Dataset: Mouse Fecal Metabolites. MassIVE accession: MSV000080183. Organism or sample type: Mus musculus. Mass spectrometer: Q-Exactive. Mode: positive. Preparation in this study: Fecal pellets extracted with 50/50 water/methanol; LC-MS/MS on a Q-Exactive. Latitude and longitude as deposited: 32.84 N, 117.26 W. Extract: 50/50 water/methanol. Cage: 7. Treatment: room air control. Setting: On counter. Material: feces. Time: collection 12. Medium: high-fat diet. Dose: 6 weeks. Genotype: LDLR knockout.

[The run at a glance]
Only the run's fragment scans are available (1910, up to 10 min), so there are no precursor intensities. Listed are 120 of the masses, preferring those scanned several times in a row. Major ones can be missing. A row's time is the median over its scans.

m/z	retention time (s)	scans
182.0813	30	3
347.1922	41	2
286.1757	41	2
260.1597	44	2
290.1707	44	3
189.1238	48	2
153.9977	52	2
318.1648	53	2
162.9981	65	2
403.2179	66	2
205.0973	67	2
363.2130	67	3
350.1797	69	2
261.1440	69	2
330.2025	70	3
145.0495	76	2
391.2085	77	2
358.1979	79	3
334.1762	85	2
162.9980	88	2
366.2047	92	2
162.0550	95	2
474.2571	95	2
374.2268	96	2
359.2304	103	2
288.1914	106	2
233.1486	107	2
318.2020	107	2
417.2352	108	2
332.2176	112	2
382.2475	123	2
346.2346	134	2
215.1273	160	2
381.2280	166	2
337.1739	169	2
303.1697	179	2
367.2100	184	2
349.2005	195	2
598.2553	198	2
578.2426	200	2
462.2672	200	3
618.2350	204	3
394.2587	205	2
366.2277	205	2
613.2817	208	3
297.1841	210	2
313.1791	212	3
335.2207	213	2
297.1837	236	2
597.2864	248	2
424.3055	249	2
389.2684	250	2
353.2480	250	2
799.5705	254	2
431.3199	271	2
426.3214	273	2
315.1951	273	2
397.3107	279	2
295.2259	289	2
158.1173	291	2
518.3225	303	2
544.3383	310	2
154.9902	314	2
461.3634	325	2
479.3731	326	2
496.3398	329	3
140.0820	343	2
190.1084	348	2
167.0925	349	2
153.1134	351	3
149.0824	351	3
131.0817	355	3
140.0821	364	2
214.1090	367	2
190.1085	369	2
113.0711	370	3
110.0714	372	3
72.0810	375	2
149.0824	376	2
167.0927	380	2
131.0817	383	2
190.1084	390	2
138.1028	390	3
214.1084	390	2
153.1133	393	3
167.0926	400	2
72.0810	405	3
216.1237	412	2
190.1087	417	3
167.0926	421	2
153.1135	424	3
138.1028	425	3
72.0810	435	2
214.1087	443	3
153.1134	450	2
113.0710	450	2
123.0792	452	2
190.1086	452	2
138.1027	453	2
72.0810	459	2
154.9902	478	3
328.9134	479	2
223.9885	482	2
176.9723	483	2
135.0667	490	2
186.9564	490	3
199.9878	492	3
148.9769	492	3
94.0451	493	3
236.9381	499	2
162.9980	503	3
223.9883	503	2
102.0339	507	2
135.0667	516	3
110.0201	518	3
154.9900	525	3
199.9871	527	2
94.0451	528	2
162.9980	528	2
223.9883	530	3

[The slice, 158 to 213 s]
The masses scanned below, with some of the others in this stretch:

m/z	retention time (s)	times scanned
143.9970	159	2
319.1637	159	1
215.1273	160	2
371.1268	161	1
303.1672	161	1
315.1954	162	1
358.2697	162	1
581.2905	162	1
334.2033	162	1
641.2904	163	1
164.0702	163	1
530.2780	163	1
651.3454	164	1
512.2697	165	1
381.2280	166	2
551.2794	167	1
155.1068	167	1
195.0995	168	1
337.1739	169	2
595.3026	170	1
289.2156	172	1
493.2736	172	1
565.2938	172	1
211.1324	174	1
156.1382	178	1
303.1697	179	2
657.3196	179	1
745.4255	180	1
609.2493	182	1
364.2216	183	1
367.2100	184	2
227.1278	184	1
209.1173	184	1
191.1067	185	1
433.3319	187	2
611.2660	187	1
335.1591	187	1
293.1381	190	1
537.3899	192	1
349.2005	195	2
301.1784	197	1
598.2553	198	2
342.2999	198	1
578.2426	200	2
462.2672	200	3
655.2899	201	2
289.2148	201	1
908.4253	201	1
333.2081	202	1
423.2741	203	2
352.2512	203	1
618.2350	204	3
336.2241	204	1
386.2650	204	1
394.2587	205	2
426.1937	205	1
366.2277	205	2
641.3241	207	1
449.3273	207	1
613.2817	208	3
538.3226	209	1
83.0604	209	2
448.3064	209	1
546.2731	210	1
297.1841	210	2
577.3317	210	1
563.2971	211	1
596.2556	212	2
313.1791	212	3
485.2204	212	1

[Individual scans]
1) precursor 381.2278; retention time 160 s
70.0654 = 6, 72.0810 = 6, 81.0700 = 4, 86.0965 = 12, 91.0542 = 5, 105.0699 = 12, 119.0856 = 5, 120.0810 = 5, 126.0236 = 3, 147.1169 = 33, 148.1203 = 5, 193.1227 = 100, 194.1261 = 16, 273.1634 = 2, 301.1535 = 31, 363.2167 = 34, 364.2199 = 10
Candidate ion formulas, none certain: C22H29N4O2+ 0.33. Precursor loses H2O to 363.2167. Fragments with one fitting formula: 147.1169 C11H15+, 119.0856 C9H11+, 105.0699 C8H9+, 86.0965 C5H12N+, 72.0810 C4H10N+, 70.0654 C4H8N+.

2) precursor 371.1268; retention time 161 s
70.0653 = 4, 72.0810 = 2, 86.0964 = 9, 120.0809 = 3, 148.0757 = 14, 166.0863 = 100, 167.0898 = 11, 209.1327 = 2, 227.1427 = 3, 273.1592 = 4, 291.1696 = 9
Candidate ion formulas, none certain: C16H23N2O6S+ 0.27. Fragments with one fitting formula: 86.0964 C5H12N+.

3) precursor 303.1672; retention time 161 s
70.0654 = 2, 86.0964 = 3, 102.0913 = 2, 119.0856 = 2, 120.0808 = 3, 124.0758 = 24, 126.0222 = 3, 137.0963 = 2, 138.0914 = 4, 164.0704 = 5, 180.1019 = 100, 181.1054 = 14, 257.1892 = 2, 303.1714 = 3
C17H23N2O3+; most likely C17H22N2O3 as [M+H]+. No structure assigned. Estimated probability 0.72.
Peak assignments: 303.1714 C17H23N2O3+ precursor | 180.1019 C10H14NO2+ loss of C7H9NO | 164.0704 C9H10NO2+ loss of C8H13NO | 124.0758 C7H10NO+ loss of C10H13NO2

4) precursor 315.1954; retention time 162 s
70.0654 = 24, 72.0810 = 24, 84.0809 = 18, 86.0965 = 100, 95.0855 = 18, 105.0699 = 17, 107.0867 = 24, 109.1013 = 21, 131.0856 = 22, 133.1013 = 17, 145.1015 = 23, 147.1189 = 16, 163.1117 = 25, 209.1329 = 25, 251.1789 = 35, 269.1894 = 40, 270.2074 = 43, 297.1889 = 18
Precursor loses CH2O2 to 269.1894, CH2O2 + H2O to 251.1789. Fragments with one fitting formula: 145.1015 C11H13+, 133.1013 C10H13+, 131.0856 C10H11+, 109.1013 C8H13+, 107.0867 C8H11+, 105.0699 C8H9+, 95.0855 C7H11+, 86.0965 C5H12N+, 84.0809 C5H10N+, 72.0810 C4H10N+, 70.0654 C4H8N+. Often a marker: 86.0965 (leucine or isoleucine immonium), 84.0809 (lysine or pipecolate immonium), 70.0654 (proline immonium); isomers are possible.

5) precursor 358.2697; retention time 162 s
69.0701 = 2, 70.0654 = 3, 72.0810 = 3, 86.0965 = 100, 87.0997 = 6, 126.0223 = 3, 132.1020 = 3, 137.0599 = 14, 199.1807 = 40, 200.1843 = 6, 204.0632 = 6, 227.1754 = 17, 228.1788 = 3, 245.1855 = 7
C18H36N3O4+; most likely C18H35N3O4 as [M+H]+. No structure assigned. Estimated probability 0.97.
Ranked candidates for C18H35N3O4 [M+H]+: Leu-leu-leu, CC(C)CC(N)C(=O)NC(CC(C)C)C(=O)NC(CC(C)C)C(=O)O (0.15) | Ile-Ile-Ile, CCC(C)C(N)C(=O)NC(C(=O)NC(C(=O)O)C(C)CC)C(C)CC (0.04) | other (0.81)
Peak assignments: 245.1855 C12H25N2O3+ loss of C6H11NO | 227.1754 C12H23N2O2+ loss of C6H13NO2 | 199.1807 C11H23N2O+ loss of C7H13NO3 | 137.0599 C8H9O2+ | 86.0965 C5H12N+

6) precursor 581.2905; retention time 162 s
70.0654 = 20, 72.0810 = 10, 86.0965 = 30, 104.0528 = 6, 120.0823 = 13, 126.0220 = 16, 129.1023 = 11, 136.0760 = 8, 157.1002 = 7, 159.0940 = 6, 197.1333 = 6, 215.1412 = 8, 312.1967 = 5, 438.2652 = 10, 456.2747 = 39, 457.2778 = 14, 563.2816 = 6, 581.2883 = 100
Candidate ion formulas, none certain: C35H38FN4O3+ 0.24; C32H39F2N4O4+ 0.10. Precursor loses H2O to 563.2816. Fragments with one fitting formula: 86.0965 C5H12N+, 72.0810 C4H10N+, 70.0654 C4H8N+. Often a marker: 86.0965 (leucine or isoleucine immonium), 70.0654 (proline immonium); isomers are possible.

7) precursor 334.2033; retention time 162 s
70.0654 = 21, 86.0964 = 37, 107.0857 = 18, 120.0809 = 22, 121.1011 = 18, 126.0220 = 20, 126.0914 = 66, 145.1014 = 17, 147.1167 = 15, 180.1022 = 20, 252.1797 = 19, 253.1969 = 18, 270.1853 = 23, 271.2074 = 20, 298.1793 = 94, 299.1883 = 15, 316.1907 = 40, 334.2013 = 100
Best ion formula, uncertain: C19H28NO4+. A better scan would help confirm this. Estimated probability 0.67.
Peak assignments: 334.2013 C19H28NO4+ precursor | 316.1907 C19H26NO3+ loss of H2O | 299.1883 C19H25NO2+• | 298.1793 C19H24NO2+ loss of 2 H2O | 270.1853 C18H24NO+ loss of CH2O2 + H2O | 180.1022 C10H14NO2+ loss of C9H14O2 | 147.1167 C11H15+ loss of C8H13NO4 | 145.1014 C11H13+ loss of C8H15NO4 | 126.0914 C7H12NO+ | 121.1011 C9H13+ | 120.0809 C8H10N+ | 107.0857 C8H11+ | 86.0964 C5H12N+ | 70.0654 C4H8N+

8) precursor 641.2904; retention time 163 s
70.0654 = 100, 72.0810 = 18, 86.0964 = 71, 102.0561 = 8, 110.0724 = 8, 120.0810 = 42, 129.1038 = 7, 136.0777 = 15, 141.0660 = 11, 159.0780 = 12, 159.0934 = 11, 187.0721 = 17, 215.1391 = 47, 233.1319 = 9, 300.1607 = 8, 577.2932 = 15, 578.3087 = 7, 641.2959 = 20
C29H42N6NaO9+; most likely C29H42N6O9 as [M+Na]+. No structure assigned. Another ion of the same compound would help confirm this. Estimated probability 0.74.
Peak assignments: 641.2959 C29H42N6NaO9+ precursor | 300.1607 C18H22NO3+ | 215.1391 C10H19N2O3+ | 159.0780 C9H12NaO+ | 141.0660 C6H9N2O2+ | 120.0810 C8H10N+ | 102.0561 C4H8NO2+ | 86.0964 C5H12N+ | 72.0810 C4H10N+ | 70.0654 C4H8N+

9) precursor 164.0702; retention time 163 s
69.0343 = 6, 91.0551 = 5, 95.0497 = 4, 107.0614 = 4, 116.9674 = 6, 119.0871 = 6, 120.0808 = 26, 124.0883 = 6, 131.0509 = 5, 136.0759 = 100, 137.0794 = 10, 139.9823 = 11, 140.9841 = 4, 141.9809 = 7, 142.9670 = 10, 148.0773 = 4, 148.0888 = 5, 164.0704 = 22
[M+H-H2O]+ of C9H11NO3; a weak lead is Tyrosine, NC(Cc1ccc(O)cc1)C(=O)O or something close to it. Estimated probability 0.57.
Ranked candidates for C9H11NO3 [M+H-H2O]+: Tyrosine, NC(Cc1ccc(O)cc1)C(=O)O (0.07) | 3-Hydroxyphenylalanine, NC(Cc1cccc(O)c1)C(=O)O (0.03) | other (0.90)
Peak assignments: 164.0704 C9H10NO2+ precursor | 136.0759 C8H10NO+ loss of CO | 120.0808 C8H10N+ loss of CO2 | 91.0551 C7H7+ loss of C2H3NO2 | 69.0343 C4H5O+ loss of C5H5NO

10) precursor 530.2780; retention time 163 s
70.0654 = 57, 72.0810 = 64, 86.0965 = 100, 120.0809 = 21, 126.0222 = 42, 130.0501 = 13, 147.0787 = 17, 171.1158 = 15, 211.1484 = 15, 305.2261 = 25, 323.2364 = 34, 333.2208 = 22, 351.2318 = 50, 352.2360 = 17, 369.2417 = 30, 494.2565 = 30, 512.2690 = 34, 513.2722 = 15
C26H44NO8S+; most likely C26H43NO8S as [M+H]+. No structure assigned. Estimated probability 0.86. Class: Steroids and steroid derivatives. A better scan would help confirm this.
Ranked candidates for C26H43NO8S [M+H]+: CC(C=CC(=O)NCCS(=O)(=O)O)C1CCC2C3C(O)C(O)C4CC(O)CCC4(C)C3CC(O)C12C (0.13) | CC(CCC(=O)NCCS(=O)(=O)O)C1CCC2C3C(O)CC4CC(O)CCC4(C)C3C(O)C(=O)C12C (in silico) (0.04) | other (0.83)
Peak assignments: 512.2690 C26H42NO7S+ loss of H2O | 494.2565 C26H40NO6S+ loss of 2 H2O | 369.2417 C24H33O3+ | 351.2318 C24H31O2+ | 333.2208 C24H29O+ | 323.2364 C23H31O+ | 305.2261 C23H29+ | 211.1484 C16H19+ | 171.1158 C13H15+ | 130.0501 C5H8NO3+ | 126.0222 C2H8NO3S+ | 120.0809 C8H10N+ | 86.0965 C5H12N+ | 72.0810 C4H10N+ | 70.0654 C4H8N+

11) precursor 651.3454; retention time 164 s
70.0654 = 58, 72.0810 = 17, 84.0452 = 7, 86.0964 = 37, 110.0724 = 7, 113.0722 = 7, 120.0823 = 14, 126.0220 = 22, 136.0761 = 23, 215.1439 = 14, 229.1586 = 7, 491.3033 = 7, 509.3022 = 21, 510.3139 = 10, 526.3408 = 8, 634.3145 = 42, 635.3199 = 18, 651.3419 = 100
Fragments with one fitting formula: 86.0964 C5H12N+, 84.0452 C4H6NO+, 72.0810 C4H10N+, 70.0654 C4H8N+. Often a marker: 86.0964 (leucine or isoleucine immonium), 70.0654 (proline immonium); isomers are possible.

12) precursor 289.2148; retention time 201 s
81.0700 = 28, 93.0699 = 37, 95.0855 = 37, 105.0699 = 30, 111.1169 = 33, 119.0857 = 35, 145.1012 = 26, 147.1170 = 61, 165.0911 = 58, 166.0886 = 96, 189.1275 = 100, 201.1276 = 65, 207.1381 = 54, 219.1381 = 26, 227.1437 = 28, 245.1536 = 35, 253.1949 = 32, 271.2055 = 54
Best ion formula, uncertain: C19H29O2+. A better scan would help confirm this. Estimated probability 0.67.
Peak assignments: 271.2055 C19H27O+ loss of H2O | 253.1949 C19H25+ loss of 2 H2O | 245.1536 C16H21O2+ loss of C3H8 | 227.1437 C16H19O+ | 219.1381 C14H19O2+ loss of C5H10 | 207.1381 C13H19O2+ loss of C6H10 | 201.1276 C14H17O+ loss of C5H12O | 189.1275 C13H17O+ loss of C6H12O | 165.0911 C10H13O2+ loss of C9H16 | 147.1170 C11H15+ loss of C8H14O2 | 145.1012 C11H13+ loss of C8H16O2 | 119.0857 C9H11+ loss of C10H18O2 | 111.1169 C8H15+ loss of C11H14O2 | 105.0699 C8H9+ loss of C11H20O2 | 95.0855 C7H11+ loss of C12H18O2 | 93.0699 C7H9+ loss of C12H20O2 | 81.0700 C6H9+

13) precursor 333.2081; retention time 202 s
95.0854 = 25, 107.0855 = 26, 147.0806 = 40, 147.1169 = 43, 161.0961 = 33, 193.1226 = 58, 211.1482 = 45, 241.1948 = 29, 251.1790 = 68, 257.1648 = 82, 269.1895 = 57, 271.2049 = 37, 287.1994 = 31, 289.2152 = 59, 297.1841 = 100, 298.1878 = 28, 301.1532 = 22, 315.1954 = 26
C20H29O4+; most likely C20H28O4 as [M+H]+. No structure assigned. Estimated probability 0.82.
Ranked candidates for C20H28O4 [M+H]+: CC(C)(O)c1ccc2c(c1)C(O)CC1C(C)(C(=O)O)CCCC21C (0.19) | other (0.81)
Peak assignments: 315.1954 C20H27O3+ loss of H2O | 297.1841 C20H25O2+ loss of 2 H2O | 289.2152 C19H29O2+ loss of CO2 | 287.1994 C19H27O2+ loss of CH2O2 | 271.2049 C19H27O+ loss of CH2O3 | 269.1895 C19H25O+ loss of CH2O2 + H2O | 251.1790 C19H23+ | 241.1948 C18H25+ loss of C2H4O4 | 211.1482 C16H19+ loss of C4H10O4 | 193.1226 C12H17O2+ loss of C8H12O2 | 161.0961 C11H13O+ loss of C9H16O3 | 147.1169 C11H15+ loss of C9H14O4 | 147.0806 C10H11O+ loss of C10H18O3 | 107.0855 C8H11+ | 95.0854 C7H11+

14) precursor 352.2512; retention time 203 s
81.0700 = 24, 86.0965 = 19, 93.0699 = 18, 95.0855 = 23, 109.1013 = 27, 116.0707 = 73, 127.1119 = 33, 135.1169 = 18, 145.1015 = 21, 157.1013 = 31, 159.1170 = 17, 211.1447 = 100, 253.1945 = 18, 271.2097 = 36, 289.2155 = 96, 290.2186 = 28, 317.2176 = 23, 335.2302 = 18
Best ion formula, uncertain: C20H34NO4+. Estimated probability 0.58.
Peak assignments: 289.2155 C19H29O2+ loss of CH5NO2 | 253.1945 C19H25+ | 159.1170 C12H15+ loss of C8H19NO4 | 157.1013 C12H13+ | 145.1015 C11H13+ | 135.1169 C10H15+ | 127.1119 C8H15O+ | 109.1013 C8H13+ | 95.0855 C7H11+ | 93.0699 C7H9+ | 81.0700 C6H9+

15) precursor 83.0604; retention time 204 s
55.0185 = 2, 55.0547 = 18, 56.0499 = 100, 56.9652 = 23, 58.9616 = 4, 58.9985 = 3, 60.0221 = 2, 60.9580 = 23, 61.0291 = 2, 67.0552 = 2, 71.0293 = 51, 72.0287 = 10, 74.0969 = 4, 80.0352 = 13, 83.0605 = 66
Composition C4H7N2+; not identified further. A better scan would help confirm this.

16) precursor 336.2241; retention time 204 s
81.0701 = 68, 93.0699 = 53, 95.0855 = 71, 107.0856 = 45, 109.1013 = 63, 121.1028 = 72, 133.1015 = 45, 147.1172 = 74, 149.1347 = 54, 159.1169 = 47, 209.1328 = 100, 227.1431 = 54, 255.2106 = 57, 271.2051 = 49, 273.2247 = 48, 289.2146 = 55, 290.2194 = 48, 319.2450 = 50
C20H31O4+; most likely C20H30O4 as [M+H]+. No structure assigned. What was isolated is the M+1 isotope of that ion. Estimated probability 0.73.

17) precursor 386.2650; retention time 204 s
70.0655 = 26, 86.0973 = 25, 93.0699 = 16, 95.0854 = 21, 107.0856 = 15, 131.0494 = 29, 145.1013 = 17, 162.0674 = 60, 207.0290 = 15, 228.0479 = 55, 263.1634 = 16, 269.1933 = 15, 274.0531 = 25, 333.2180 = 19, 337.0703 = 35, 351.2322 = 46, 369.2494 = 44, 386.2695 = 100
Best ion formula, uncertain: C24H36NO3+.

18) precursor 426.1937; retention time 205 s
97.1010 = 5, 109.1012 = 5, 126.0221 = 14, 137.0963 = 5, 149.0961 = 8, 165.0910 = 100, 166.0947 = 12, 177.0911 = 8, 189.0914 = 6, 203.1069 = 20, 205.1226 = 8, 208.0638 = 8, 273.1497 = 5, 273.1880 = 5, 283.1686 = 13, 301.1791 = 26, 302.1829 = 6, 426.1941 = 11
C21H32NO6S+; most likely C21H31NO6S as [M+H]+. No structure assigned. Estimated probability 0.83.
Peak assignments: 426.1941 C21H32NO6S+ precursor | 301.1791 C19H25O3+ loss of C2H7NO3S | 283.1686 C19H23O2+ | 273.1880 C15H29O2S+ loss of C6H3NO4 | 273.1497 C17H21O3+ loss of C4H11NO3S | 208.0638 C7H14NO4S+ | 205.1226 C13H17O2+ | 203.1069 C13H15O2+ | 189.0914 C12H13O2+ | 177.0911 C11H13O2+ | 165.0910 C10H13O2+ | 149.0961 C10H13O+ | 137.0963 C9H13O+ | 126.0221 C2H8NO3S+ | 109.1012 C8H13+ | 97.1010 C7H13+

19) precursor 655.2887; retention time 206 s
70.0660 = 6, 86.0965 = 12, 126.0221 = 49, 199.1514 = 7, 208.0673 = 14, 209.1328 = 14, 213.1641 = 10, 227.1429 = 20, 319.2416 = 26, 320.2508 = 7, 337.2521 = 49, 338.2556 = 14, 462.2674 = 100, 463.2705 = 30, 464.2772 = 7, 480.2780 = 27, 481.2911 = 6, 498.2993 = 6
C28H51N2O11S2+; most likely C28H47NO11S2 as [M+NH4]+. No structure assigned. Estimated probability 0.75. Class: Steroids and steroid derivatives.
Peak assignments: 227.1429 C16H19O+ | 213.1641 C16H21+ | 208.0673 C10H12N2OS+• | 199.1514 C12H23S+ | 126.0221 C2H8NO3S+ | 86.0965 C5H12N+ | 70.0660 C4H8N+

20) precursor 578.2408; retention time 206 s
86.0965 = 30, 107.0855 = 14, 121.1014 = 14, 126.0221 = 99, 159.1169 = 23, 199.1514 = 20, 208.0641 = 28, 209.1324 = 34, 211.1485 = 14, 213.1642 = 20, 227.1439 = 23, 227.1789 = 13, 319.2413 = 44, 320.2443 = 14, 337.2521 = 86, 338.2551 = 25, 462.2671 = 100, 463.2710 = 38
[M+H-H2O]+ of C26H45NO10S2; a weak lead is 3-Sulfocholyltaurine, CC(CCC(=O)NCCS(=O)(=O)O)C1CCC2C3C(O)CC4CC(OS(=O)(=O)O)CCC4(C)C3CC(O)C12C or something close to it. Estimated probability 0.52. Class: Steroids and steroid derivatives.
Ranked candidates: 3-Sulfocholyltaurine, CC(CCC(=O)NCCS(=O)(=O)O)C1CCC2C3C(O)CC4CC(OS(=O)(=O)O)CCC4(C)C3CC(O)C12C as [M+H-H2O]+ (0.20) | CC(CCC(=O)NCCS(=O)(=O)O)C1CCC2C3C(OS(=O)(=O)O)CC4CC(O)CCC4(C)C3CC(O)C12C as [M+H-H2O]+ (0.07) | CC(CCC(=O)NCCS(=O)(=O)O)C1CCC2C3C(O)C=C4CC(OS(=O)(=O)O)CCC4(C)C3CCC12C as [M+H]+ (0.06) | other (0.67)
Peak assignments: 462.2671 C22H40NO9+ loss of C4H4S2 | 337.2521 C24H33O+ | 319.2413 C24H31+ | 227.1789 C17H23+ | 227.1439 C16H19O+ | 213.1642 C16H21+ | 211.1485 C16H19+ | 209.1324 C16H17+ | 208.0641 C7H14NO4S+ | 199.1514 C12H23S+ | 159.1169 C12H15+ | 126.0221 C2H8NO3S+ | 121.1014 C9H13+ | 107.0855 C8H11+ | 86.0965 C5H12N+

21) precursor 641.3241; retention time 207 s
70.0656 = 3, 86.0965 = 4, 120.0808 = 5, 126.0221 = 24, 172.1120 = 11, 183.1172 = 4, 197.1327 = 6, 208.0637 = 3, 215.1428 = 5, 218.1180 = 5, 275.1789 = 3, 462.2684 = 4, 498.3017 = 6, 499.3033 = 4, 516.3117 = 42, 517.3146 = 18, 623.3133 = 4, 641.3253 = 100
Precursor loses H2O to 623.3133. Fragments with one fitting formula: 172.1120 C12H14N+, 120.0808 C8H10N+, 86.0965 C5H12N+, 70.0656 C4H8N+.

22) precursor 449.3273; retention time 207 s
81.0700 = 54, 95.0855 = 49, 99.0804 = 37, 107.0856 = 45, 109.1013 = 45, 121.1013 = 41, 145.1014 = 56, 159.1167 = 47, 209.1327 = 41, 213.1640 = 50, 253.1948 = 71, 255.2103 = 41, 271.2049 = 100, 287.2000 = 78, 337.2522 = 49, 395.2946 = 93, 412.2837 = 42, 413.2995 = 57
Candidate ion formulas, none certain: C28H41N4O+ 0.10. Precursor loses 3 H2O to 395.2946. Fragments with one fitting formula: 159.1167 C12H15+, 145.1014 C11H13+, 121.1013 C9H13+, 109.1013 C8H13+, 107.0856 C8H11+, 95.0855 C7H11+, 81.0700 C6H9+.

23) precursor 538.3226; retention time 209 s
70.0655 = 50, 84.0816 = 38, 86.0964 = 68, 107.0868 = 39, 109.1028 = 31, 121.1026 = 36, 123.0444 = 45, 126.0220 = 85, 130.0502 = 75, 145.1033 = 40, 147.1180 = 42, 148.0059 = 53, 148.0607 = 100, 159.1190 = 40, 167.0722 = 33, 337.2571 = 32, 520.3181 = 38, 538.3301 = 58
Fragments with one fitting formula: 147.1180 C11H15+, 130.0502 C5H8NO3+, 86.0964 C5H12N+, 84.0816 C5H10N+, 70.0655 C4H8N+. Often a marker: 86.0964 (leucine or isoleucine immonium), 84.0816 (lysine or pipecolate immonium), 70.0655 (proline immonium); isomers are possible.

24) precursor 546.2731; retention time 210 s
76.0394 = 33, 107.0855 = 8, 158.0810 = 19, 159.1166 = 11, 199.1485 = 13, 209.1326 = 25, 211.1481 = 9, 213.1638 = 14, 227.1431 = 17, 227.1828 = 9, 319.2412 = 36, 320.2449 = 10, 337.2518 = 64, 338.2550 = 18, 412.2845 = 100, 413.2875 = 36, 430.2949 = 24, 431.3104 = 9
[M+H]+ of C26H43NO9S; a weak lead is CC(CCC(=O)NCC(=O)O)C1CCC2C3C(O)CC4CC(OS(=O)(=O)O)CCC4(C)C3CC(O)C12C or something close to it. Estimated probability 0.52. Class: Steroids and steroid derivatives.
Ranked candidates for C26H43NO9S [M+H]+: CC(CCC(=O)NCC(=O)O)C1CCC2C3C(O)CC4CC(OS(=O)(=O)O)CCC4(C)C3CC(O)C12C (0.20) | CC(CCC(=O)NCC(=O)O)C1CCC2C3C(OS(=O)(=O)O)CC4CC(O)CCC4(C)C3CC(O)C12C (0.06) | other (0.74)
Peak assignments: 412.2845 C23H40O6+• | 337.2518 C24H33O+ | 319.2412 C24H31+ | 227.1828 C14H27S+ | 227.1431 C16H19O+ | 213.1638 C16H21+ | 211.1481 C16H19+ | 209.1326 C16H17+ | 199.1485 C15H19+ | 159.1166 C12H15+ | 158.0810 C7H12NO3+ | 107.0855 C8H11+ | 76.0394 C2H6NO2+

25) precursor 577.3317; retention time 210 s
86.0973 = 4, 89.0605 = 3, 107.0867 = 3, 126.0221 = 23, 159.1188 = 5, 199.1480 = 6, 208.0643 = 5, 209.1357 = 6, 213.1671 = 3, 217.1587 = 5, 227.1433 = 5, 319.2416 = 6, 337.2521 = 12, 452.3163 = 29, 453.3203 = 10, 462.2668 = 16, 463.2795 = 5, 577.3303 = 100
Best ion formula, uncertain: C31H49N2O6S+. Estimated probability 0.76. Class: Steroids and steroid derivatives.
Peak assignments: 577.3303 C31H49N2O6S+ precursor | 227.1433 C16H19O+ | 217.1587 C15H21O+ | 213.1671 C13H25S+ | 209.1357 C13H21S+ | 208.0643 C7H14NO4S+ | 199.1480 C15H19+ | 126.0221 C2H8NO3S+ | 107.0867 C8H11+ | 86.0973 C5H12N+

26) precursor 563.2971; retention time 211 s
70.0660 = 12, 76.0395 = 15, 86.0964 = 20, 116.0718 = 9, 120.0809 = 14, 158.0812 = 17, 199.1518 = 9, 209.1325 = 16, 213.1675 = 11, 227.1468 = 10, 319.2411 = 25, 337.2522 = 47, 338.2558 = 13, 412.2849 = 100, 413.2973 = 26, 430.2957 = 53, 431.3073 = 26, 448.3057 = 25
Elutes with scan 24, and the two masses fit one molecule, C26H43NO9S, as [M+H]+ there and [M+NH4]+ here. [M+NH4]+ of C26H43NO9S; a weak lead is CC(CCC(=O)NCC(=O)O)C1CCC2C3C(O)CC4CC(OS(=O)(=O)O)CCC4(C)C3CC(O)C12C or something close to it. Estimated probability 0.52. Class: Steroids and steroid derivatives.
Ranked candidates for C26H43NO9S [M+NH4]+: CC(CCC(=O)NCC(=O)O)C1CCC2C3C(O)CC4CC(OS(=O)(=O)O)CCC4(C)C3CC(O)C12C (0.27) | CC(CCC(=O)NCC(=O)O)C1CCC2C3C(OS(=O)(=O)O)CC4CC(O)CCC4(C)C3CC(O)C12C (0.08) | other (0.65)
Peak assignments: 430.2957 C23H44NO4S+ loss of C3H3NO5 | 412.2849 C23H40O6+• | 227.1468 C13H23OS+ | 213.1675 C13H25S+ | 199.1518 C12H23S+ | 158.0812 C7H12NO3+ | 120.0809 C8H10N+ | 116.0718 C5H10NO2+ | 86.0964 C5H12N+ | 76.0395 C2H6NO2+ | 70.0660 C4H8N+

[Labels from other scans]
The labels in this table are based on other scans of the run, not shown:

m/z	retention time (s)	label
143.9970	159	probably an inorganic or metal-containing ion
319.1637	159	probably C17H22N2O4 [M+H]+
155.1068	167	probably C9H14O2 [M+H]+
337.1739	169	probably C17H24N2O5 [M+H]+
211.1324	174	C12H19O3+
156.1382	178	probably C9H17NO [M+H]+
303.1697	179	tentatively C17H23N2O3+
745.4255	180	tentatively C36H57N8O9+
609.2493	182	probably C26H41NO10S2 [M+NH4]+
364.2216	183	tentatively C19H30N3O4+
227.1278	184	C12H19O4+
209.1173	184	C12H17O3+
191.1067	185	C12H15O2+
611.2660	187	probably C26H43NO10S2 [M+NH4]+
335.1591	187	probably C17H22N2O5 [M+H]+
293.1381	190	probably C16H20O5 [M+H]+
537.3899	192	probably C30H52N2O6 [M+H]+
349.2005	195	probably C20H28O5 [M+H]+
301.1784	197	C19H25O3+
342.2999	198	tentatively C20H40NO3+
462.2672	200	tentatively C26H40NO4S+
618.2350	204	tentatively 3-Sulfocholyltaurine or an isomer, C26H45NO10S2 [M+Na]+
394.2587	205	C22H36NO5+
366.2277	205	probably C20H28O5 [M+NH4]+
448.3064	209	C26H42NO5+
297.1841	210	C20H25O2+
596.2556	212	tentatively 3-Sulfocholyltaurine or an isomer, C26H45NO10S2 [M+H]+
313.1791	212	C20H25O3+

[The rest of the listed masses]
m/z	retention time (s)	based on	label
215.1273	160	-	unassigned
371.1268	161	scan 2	unassigned
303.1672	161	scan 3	probably C17H22N2O3 [M+H]+
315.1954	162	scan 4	unassigned
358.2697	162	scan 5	probably C18H35N3O4 [M+H]+
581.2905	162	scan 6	unassigned
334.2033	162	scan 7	tentatively C19H28NO4+
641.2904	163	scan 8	probably C29H42N6O9 [M+Na]+
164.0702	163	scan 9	tentatively Tyrosine or an isomer, C9H11NO3 [M+H-H2O]+
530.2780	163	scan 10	probably C26H43NO8S [M+H]+
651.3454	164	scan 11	unassigned
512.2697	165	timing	probably [M+H-H2O]+ of the molecule that gives 530.2780 (C26H43NO8S)
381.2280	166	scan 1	unassigned
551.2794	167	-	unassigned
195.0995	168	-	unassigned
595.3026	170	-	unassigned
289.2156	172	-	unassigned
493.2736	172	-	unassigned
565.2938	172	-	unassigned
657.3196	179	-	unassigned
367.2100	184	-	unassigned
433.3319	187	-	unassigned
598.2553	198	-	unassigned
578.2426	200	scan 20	tentatively 3-Sulfocholyltaurine or an isomer, C26H45NO10S2 [M+H-H2O]+
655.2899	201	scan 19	probably C28H47NO11S2 [M+NH4]+
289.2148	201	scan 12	tentatively C19H29O2+
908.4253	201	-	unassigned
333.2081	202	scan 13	probably C20H28O4 [M+H]+
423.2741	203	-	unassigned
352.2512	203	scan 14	tentatively C20H34NO4+
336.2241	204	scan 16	perhaps an isotope peak of C20H31O4+
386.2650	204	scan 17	tentatively C24H36NO3+
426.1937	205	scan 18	probably C21H31NO6S [M+H]+
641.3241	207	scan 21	unassigned
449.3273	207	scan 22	unassigned
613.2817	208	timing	probably [M+NH4]+ of the molecule that gives 596.2556 (tentatively 3-Sulfocholyltaurine or an isomer)
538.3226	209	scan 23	unassigned
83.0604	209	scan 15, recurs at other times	probably C4H7N2+ (perhaps background, or a peak's tail)
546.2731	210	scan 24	tentatively CC(CCC(=O)NCC(=O)O)C1CCC2C3C(O)CC4CC(OS(=O)(=O)O)CCC4(C)C3CC(O)C12C or an isomer, C26H43NO9S [M+H]+
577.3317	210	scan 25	tentatively C31H49N2O6S+
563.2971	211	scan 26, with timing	probably [M+NH4]+ of the molecule that gives 546.2731 (C26H43NO9S)
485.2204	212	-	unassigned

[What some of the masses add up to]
- At 163 s, 2 masses probably come from one molecule, C26H43NO8S: 530.2780 [M+H]+ and 512.2697 [M+H-H2O]+.
- At 210 s, 2 masses probably come from one molecule, tentatively CC(CCC(=O)NCC(=O)O)C1CCC2C3C(O)CC4CC(OS(=O)(=O)O)CCC4(C)C3CC(O)C12C or an isomer (C26H43NO9S): 546.2731 [M+H]+ and 563.2971 [M+NH4]+.
- At 212 s, 2 masses probably come from one molecule, tentatively 3-Sulfocholyltaurine or an isomer (C26H45NO10S2): 596.2556 [M+H]+ and 613.2817 [M+NH4]+.